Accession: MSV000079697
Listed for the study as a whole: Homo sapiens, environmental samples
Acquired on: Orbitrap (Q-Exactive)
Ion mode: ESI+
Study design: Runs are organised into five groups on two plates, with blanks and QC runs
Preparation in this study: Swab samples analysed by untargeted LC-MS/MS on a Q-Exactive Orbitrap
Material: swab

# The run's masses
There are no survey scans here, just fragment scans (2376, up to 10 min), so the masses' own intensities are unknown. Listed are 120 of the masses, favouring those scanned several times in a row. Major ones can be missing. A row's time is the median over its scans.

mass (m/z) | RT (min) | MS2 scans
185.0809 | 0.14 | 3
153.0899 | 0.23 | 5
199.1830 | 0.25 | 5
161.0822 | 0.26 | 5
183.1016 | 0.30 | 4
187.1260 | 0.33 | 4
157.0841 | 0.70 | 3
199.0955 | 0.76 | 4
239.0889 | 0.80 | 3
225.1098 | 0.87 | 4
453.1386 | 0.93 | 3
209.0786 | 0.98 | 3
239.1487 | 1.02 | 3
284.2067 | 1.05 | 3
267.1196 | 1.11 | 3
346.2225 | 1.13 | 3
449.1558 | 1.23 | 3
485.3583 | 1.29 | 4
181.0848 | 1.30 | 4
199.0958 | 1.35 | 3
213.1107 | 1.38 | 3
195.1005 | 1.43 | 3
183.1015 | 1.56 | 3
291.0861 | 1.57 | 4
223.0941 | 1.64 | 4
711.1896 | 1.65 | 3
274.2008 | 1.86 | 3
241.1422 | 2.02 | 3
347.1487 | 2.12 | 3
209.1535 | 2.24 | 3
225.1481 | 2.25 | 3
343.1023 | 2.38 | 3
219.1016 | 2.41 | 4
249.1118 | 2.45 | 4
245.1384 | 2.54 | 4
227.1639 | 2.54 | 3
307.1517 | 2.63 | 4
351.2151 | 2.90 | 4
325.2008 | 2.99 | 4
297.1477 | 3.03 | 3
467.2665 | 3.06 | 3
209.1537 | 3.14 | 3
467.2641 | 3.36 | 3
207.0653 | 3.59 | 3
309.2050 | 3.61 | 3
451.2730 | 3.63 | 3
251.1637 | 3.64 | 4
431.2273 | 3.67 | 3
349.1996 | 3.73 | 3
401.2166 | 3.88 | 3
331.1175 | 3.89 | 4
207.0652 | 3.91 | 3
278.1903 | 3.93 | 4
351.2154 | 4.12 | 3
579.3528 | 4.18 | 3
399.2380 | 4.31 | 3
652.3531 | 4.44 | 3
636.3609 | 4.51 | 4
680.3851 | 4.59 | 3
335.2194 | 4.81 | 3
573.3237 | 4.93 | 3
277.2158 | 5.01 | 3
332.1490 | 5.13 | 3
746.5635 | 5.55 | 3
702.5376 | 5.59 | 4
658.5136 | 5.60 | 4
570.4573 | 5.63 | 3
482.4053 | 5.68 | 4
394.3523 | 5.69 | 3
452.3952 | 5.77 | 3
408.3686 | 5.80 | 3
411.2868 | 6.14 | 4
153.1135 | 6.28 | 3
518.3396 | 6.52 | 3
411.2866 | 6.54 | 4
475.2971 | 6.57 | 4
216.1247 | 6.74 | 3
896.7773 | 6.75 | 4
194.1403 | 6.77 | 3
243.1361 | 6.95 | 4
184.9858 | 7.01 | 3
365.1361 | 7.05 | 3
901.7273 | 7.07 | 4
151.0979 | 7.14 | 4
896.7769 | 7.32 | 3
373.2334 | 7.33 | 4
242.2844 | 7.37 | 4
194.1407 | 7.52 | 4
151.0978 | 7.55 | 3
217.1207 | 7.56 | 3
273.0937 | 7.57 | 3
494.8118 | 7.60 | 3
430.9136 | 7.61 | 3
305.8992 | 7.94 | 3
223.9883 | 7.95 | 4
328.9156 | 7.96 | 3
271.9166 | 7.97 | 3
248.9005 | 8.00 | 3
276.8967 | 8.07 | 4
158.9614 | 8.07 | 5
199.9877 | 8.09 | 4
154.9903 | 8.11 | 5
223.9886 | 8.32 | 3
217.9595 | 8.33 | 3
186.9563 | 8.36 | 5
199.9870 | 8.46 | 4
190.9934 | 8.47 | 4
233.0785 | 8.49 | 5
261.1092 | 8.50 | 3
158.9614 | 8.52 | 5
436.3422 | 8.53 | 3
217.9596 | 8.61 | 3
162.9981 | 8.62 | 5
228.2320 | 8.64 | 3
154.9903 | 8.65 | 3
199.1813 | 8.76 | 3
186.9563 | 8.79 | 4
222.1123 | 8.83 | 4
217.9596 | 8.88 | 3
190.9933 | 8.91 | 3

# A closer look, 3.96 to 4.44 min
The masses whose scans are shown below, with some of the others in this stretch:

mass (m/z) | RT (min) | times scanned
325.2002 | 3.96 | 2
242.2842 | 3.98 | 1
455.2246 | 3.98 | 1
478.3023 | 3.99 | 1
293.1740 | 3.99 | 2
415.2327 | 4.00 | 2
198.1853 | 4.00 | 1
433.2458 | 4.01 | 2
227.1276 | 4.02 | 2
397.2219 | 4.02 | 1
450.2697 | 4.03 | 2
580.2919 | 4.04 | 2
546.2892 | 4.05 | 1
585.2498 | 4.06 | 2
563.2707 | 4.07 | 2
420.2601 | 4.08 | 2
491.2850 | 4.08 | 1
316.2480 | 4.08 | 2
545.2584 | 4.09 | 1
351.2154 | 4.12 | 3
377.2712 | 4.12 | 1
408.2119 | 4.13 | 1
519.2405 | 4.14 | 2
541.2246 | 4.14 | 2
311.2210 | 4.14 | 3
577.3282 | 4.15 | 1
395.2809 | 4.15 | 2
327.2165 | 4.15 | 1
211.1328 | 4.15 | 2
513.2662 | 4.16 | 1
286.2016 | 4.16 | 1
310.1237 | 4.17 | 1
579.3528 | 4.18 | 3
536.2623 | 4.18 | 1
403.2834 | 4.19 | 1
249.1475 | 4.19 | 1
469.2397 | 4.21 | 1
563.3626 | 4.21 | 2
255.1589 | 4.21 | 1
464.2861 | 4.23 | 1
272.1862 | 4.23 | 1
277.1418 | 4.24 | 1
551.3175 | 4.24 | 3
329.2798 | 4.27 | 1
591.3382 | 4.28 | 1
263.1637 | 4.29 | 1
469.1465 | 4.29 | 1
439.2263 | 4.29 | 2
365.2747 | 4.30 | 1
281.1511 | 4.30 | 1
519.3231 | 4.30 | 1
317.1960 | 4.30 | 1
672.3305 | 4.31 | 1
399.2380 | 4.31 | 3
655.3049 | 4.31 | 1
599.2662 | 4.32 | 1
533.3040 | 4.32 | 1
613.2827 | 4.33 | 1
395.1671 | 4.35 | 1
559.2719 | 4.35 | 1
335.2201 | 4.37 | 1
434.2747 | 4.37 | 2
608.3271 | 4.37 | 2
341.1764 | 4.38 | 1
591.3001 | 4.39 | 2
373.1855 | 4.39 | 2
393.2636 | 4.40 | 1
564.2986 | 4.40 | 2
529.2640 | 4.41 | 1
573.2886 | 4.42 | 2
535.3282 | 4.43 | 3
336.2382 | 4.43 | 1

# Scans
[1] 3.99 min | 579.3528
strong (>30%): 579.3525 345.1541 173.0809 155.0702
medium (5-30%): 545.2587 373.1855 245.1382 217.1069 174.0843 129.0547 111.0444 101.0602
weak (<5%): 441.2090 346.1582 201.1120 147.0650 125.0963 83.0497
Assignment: Peaks explained: 345.1541 C16H25O8+, 245.1382 C12H21O5+, 173.0809 C8H13O4+, 155.0702 C8H11O3+. Tentative composition C32H51O9+. Confidence 0.83.

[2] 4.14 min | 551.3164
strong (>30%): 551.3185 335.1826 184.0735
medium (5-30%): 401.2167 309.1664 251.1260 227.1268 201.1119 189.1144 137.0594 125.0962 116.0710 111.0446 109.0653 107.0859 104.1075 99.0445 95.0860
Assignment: Small ions: 116.0710 C5H10NO2+, 109.0653 C7H9O+, 107.0859 C8H11+, 99.0445 C5H7O2+, 95.0860 C7H11+.

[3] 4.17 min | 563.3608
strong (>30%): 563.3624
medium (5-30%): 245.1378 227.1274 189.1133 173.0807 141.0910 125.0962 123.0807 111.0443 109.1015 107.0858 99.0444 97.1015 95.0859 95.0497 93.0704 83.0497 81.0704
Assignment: Small ions: 111.0443 C6H7O2+, 107.0858 C8H11+, 97.1015 C7H13+, 95.0859 C7H11+, 93.0704 C7H9+.

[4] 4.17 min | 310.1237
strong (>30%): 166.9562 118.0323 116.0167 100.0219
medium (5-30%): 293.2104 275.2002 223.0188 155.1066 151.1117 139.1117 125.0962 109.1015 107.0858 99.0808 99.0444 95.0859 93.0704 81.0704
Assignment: Small ions: 109.1015 C8H13+, 107.0858 C8H11+, 99.0808 C6H11O+, 99.0444 C5H7O2+, 95.0859 C7H11+.

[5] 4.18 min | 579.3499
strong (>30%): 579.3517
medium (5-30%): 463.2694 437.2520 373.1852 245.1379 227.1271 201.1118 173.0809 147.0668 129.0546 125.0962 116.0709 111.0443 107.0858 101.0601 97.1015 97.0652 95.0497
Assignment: Tentative composition C32H51O9+. A better scan would help confirm this. Confidence 0.78.

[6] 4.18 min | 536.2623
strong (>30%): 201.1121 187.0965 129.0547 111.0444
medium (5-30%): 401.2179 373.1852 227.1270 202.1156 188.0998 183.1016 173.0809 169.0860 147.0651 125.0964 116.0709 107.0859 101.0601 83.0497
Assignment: Small ions: 116.0709 C5H10NO2+, 111.0444 C6H7O2+, 107.0859 C8H11+, 101.0601 C5H9O2+, 83.0497 C5H7O+.

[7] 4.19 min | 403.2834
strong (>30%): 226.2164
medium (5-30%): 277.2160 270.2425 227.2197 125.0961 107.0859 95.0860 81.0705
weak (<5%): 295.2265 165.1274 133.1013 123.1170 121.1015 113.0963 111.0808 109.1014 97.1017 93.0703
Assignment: Small ions: 107.0859 C8H11+, 95.0860 C7H11+, 81.0705 C6H9+.

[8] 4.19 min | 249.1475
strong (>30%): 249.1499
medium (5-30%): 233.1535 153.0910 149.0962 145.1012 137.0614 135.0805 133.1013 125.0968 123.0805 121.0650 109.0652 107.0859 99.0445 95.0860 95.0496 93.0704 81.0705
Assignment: Composition C15H21O3+; not identified further. A better scan would help confirm this. Confidence 0.95.

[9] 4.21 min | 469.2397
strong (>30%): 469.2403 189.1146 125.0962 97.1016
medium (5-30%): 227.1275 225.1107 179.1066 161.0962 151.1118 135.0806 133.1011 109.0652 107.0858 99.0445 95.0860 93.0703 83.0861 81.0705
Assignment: Ion C22H38NaO9+, likely [M+Na]+ of C22H38O9; structure open. A better scan would help confirm this. Confidence 0.83.

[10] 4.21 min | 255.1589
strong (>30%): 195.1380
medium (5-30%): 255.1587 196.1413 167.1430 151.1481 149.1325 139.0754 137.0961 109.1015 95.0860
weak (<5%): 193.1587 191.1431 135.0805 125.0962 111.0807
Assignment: Fragments: 195.1380 C12H19O2+, 139.0754 C8H11O2+, 109.1015 C8H13+. Composition C14H23O4+; not identified further. Confidence 0.99.

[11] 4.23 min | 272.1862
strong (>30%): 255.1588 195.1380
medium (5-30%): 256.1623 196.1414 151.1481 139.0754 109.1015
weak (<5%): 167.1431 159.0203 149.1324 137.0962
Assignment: Peaks explained: 255.1588 C14H23O4+, 195.1380 C12H19O2+, 139.0754 C8H11O2+, 109.1015 C8H13+. Ion C14H26NO4+, likely [M+NH4]+ of C14H22O4; structure open. Confidence 0.99.
Ranked candidates for C14H22O4 [M+NH4]+:
  17% CCC1(C(C)C)OC(=O)C(=C(C)OC(C)=O)C1C
  6% CC(C)(C)CC(C)(C)C1=CC(=O)OC1CC(=O)O
  5% CCC1(CC)OC(=O)C(=C(C)OC(C)=O)C1(C)C
  72% other

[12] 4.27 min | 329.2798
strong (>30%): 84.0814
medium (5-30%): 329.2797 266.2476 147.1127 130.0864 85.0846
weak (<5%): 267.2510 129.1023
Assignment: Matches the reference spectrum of Lauroyl Lysine. Formula C18H36N2O3, ion [M+H]+, structure CCCCCCCCCCCC(=O)NCCCCC(N)C(=O)O. The isomer Lys-C12:0 fits about as well.

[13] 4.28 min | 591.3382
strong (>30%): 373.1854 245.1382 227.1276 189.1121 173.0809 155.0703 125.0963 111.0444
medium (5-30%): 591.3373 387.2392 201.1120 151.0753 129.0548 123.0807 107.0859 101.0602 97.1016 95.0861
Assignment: Tentative composition C29H51O12+. This ion alone may not settle the call. Confidence 0.60.

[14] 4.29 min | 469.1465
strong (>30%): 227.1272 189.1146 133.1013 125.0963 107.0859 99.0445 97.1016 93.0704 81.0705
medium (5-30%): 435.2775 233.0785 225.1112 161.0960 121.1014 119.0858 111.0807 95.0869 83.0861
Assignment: Small ions: 133.1013 C10H13+, 107.0859 C8H11+, 99.0445 C5H7O2+, 97.1016 C7H13+, 93.0704 C7H9+.

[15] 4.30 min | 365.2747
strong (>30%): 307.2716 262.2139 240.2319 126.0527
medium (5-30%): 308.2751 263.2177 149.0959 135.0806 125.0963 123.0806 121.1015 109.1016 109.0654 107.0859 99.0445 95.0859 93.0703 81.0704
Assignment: Small ions: 109.1016 C8H13+, 107.0859 C8H11+, 99.0445 C5H7O2+, 95.0859 C7H11+, 81.0704 C6H9+.

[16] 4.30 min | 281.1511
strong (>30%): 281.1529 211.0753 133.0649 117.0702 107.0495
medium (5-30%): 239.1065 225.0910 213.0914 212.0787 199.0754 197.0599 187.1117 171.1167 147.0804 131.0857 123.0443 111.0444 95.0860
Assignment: Small ions: 171.1167 C13H15+, 123.0443 C7H7O2+, 117.0702 C9H9+, 111.0444 C6H7O2+, 107.0495 C7H7O+.

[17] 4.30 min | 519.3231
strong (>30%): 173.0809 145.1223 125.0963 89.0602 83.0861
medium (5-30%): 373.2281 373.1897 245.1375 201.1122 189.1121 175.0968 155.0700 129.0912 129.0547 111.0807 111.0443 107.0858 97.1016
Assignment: Tentative formulas, best first: C30H48O5P+, score 0.56; C32H43N2O4+, score 0.21; C29H47N2O4S+, score 0.12. If C30H48O5P+: fragments: 145.1223 C8H17O2+, 111.0443 C6H7O2+, 83.0861 C6H11+.

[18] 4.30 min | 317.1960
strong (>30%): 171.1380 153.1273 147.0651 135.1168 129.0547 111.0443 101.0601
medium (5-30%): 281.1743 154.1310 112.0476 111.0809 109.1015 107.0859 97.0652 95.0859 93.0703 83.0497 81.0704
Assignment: Fragments: 111.0443 C6H7O2+, 101.0601 C5H9O2+. Ion C16H29O6+, likely [M+H]+ of C16H28O6; structure open. Confidence 0.96.

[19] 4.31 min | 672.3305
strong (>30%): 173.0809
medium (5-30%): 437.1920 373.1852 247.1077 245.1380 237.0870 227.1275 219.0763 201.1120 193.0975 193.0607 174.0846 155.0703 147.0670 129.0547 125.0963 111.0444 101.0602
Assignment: Small ions: 111.0444 C6H7O2+, 101.0602 C5H9O2+.

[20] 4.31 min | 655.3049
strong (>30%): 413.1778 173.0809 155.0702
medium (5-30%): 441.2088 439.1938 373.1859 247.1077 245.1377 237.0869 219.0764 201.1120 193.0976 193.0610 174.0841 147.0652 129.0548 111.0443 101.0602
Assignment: Tentative formulas, best first: C31H47N2O13+, score 0.21. Small ions: 129.0548 C6H9O3+, 111.0443 C6H7O2+, 101.0602 C5H9O2+.

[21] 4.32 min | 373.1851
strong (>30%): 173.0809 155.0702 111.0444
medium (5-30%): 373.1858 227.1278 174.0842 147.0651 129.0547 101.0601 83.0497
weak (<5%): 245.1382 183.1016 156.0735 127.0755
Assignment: Ion C18H29O8+, likely [M+H]+ of C18H28O8; structure open. Confidence 0.85.
Ranked candidates for C18H28O8 [M+H]+:
  12% O=C1CCCCC(=O)OCCOC(=O)CCCCC(=O)OCCCCO1 (in silico)
  3% O=C1CCCCC(=O)OCCCCOC(=O)CCC(=O)OCCCCO1 (in silico)
  85% other

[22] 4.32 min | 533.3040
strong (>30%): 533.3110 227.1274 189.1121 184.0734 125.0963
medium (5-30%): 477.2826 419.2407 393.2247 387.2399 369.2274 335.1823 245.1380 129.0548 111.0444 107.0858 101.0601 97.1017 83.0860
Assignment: Small ions: 129.0548 C6H9O3+, 111.0444 C6H7O2+, 107.0858 C8H11+, 97.1017 C7H13+, 83.0860 C6H11+.

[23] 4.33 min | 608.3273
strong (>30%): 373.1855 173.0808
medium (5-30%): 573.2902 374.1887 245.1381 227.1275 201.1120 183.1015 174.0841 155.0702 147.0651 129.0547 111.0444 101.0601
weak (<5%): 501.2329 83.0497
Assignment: Ion C28H50NO13+, likely [M+NH4]+ of C28H46O13; structure open. Confidence 0.98.
Ranked candidates for C28H46O13 [M+NH4]+:
  19% O=C(O)CCCCC(=O)OCCCCOC(=O)CCCCC(=O)OCCCCOC(=O)CCCCC(=O)OCCO (in silico)
  81% other

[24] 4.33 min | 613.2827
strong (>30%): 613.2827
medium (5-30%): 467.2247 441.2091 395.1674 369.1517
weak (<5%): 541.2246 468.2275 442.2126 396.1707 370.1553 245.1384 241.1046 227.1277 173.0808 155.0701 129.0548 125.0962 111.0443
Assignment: Appears at about the same time as scan 23, and the two masses fit one molecule, C28H46O13, as [M+NH4]+ there and [M+Na]+ here. The ion is then C28H46NaO13+.

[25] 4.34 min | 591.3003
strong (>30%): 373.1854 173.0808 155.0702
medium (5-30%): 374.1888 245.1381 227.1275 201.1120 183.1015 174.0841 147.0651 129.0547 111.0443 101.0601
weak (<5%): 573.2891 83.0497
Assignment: Elutes with scan 23, and the two masses fit one molecule, C28H46O13, as [M+NH4]+ there and [M+H]+ here. The ion is then C28H47O13+.

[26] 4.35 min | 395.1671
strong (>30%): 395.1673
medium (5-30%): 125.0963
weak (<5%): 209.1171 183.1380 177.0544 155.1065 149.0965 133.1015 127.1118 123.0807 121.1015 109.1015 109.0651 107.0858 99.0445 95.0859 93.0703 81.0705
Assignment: Elutes with scan 21, and the two masses fit one molecule, C18H28O8, as [M+H]+ there and [M+Na]+ here. That would make the ion C18H28NaO8+.

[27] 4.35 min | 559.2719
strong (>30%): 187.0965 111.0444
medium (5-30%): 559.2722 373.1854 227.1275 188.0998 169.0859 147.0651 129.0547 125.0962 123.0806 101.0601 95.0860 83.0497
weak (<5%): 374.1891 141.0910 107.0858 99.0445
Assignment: Tentative formulas, best first: C27H43O12+, score 0.17. Small ions: 111.0444 C6H7O2+, 101.0601 C5H9O2+, 95.0860 C7H11+, 83.0497 C5H7O+.

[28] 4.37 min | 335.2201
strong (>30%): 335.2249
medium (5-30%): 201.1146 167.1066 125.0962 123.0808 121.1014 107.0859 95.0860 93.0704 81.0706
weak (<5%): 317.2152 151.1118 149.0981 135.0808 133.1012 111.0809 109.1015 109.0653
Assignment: Fragments: 167.1066 C10H15O2+, 107.0859 C8H11+, 95.0860 C7H11+. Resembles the [M+H-H2O]+ spectrum of FA 18:3;O2 (m/z 293.2111); the precursor differs by +C2H2O. Ion formula C20H31O4+. Treat the relationship as a lead only.

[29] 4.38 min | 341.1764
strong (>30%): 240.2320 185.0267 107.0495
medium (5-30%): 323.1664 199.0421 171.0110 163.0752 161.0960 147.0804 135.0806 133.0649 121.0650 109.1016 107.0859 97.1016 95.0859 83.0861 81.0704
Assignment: Mass differences fit H2O to 323.1664. Small ions: 121.0650 C8H9O+, 107.0495 C7H7O+, 95.0859 C7H11+, 83.0861 C6H11+, 81.0704 C6H9+.

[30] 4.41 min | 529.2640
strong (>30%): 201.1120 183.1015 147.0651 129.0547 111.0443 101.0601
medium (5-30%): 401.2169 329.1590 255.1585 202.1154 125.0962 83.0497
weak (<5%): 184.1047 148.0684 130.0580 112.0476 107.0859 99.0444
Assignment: Tentative composition C26H41O11+. This ion alone may not settle the call. Confidence 0.85.

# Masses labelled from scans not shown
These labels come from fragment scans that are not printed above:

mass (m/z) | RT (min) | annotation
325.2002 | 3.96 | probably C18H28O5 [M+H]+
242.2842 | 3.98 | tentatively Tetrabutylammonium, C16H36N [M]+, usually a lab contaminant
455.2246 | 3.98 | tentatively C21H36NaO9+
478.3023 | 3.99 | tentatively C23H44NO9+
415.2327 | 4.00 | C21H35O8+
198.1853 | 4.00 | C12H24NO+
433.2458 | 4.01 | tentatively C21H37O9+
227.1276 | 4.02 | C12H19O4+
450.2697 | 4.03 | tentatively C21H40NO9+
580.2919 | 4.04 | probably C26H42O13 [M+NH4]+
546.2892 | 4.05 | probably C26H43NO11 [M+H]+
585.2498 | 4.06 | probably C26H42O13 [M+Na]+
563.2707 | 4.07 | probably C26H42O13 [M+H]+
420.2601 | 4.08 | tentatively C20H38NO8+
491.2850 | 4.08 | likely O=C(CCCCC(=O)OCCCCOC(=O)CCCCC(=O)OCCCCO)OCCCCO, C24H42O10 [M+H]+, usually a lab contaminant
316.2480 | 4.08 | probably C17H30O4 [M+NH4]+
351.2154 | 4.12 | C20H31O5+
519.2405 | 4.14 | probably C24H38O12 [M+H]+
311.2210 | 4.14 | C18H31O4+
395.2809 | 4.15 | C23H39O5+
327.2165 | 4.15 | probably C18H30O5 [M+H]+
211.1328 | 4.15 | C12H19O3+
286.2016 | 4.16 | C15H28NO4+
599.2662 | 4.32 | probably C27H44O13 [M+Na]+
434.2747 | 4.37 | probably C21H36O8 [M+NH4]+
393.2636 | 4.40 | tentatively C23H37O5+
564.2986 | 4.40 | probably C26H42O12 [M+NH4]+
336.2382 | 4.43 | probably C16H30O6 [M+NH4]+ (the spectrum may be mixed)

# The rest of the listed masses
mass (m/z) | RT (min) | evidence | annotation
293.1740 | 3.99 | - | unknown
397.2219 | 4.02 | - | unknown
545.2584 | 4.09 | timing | probably [M+H-H2O]+ of the molecule that gives 563.2707 (C26H42O13)
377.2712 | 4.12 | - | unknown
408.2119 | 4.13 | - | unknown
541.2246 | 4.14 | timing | probably [M+Na]+ of the molecule that gives 519.2405 (C24H38O12)
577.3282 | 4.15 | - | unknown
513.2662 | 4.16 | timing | probably [M+Na]+ of the molecule that gives 491.2850 (C24H42O10), usually a lab contaminant
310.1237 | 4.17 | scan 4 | unknown
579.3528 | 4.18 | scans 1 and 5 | tentatively C32H51O9+
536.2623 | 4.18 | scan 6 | unknown
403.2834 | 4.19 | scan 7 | unknown
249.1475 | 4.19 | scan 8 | probably C15H21O3+
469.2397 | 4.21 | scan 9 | probably C22H38O9 [M+Na]+
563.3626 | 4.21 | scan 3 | unknown
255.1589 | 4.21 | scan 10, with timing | probably [M+H]+ of the molecule that gives 272.1862 (C14H22O4)
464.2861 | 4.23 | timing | probably [M+NH4]+ of the molecule that gives 469.2397 (C22H38O9)
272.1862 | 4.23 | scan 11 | probably C14H22O4 [M+NH4]+
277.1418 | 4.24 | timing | probably [M+Na]+ of the molecule that gives 272.1862 (C14H22O4)
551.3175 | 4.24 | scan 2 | unknown
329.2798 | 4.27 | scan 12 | putatively Lauroyl Lysine or an isomer, C18H36N2O3 [M+H]+
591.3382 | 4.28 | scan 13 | tentatively C29H51O12+
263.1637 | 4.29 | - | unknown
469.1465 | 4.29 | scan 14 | unknown
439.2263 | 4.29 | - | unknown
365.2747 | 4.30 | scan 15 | unknown
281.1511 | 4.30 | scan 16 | unknown
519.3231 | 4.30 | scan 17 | unknown
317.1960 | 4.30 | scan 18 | probably C16H28O6 [M+H]+
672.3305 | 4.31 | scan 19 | unknown
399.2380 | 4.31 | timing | probably [M+H-H2O]+ of the molecule that gives 434.2747 (C21H36O8)
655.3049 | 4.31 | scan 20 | unknown
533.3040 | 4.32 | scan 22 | unknown
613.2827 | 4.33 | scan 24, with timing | probably [M+Na]+ of the molecule that gives 591.3001 (C28H46O13)
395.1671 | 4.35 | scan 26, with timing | probably [M+Na]+ of the molecule that gives 373.1855 (C18H28O8)
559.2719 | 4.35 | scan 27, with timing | probably [M+H-H2O]+ of the molecule that gives 599.2662 (C27H44O13)
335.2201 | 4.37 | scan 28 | C20H31O4+
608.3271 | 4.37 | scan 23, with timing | probably [M+NH4]+ of the molecule that gives 591.3001 (C28H46O13)
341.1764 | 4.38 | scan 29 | unknown
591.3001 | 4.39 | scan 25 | probably C28H46O13 [M+H]+
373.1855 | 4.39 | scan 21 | probably C18H28O8 [M+H]+
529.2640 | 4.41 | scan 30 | tentatively C26H41O11+
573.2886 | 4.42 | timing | probably [M+H-H2O]+ of the molecule that gives 591.3001 (C28H46O13)
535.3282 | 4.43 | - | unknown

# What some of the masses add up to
- At 4.07 min, 2 masses probably come from one molecule, C26H42O13: 563.2707 [M+H]+ and 545.2584 [M+H-H2O]+.
- At 4.08 min, 2 masses probably come from one molecule, likely O=C(CCCCC(=O)OCCCCOC(=O)CCCCC(=O)OCCCCO)OCCCCO (C24H42O10), usually a lab contaminant: 491.2850 [M+H]+ and 513.2662 [M+Na]+.
- At 4.14 min, 2 masses probably come from one molecule, C24H38O12: 519.2405 [M+H]+ and 541.2246 [M+Na]+.
- At 4.21 min, 2 masses probably come from one molecule, C22H38O9: 469.2397 [M+Na]+ and 464.2861 [M+NH4]+.
- At 4.23 min, 3 masses probably come from one molecule, C14H22O4: 272.1862 [M+NH4]+, 255.1589 [M+H]+ and 277.1418 [M+Na]+.
- At 4.32 min, 2 masses probably come from one molecule, C27H44O13: 599.2662 [M+Na]+ and 559.2719 [M+H-H2O]+.
- At 4.37 min, 2 masses probably come from one molecule, C21H36O8: 434.2747 [M+NH4]+ and 399.2380 [M+H-H2O]+.
- At 4.39 min, 4 masses probably come from one molecule, C28H46O13: 591.3001 [M+H]+, 613.2827 [M+Na]+, 608.3271 [M+NH4]+ and 573.2886 [M+H-H2O]+.
- At 4.39 min, 2 masses probably come from one molecule, C18H28O8: 373.1855 [M+H]+ and 395.1671 [M+Na]+.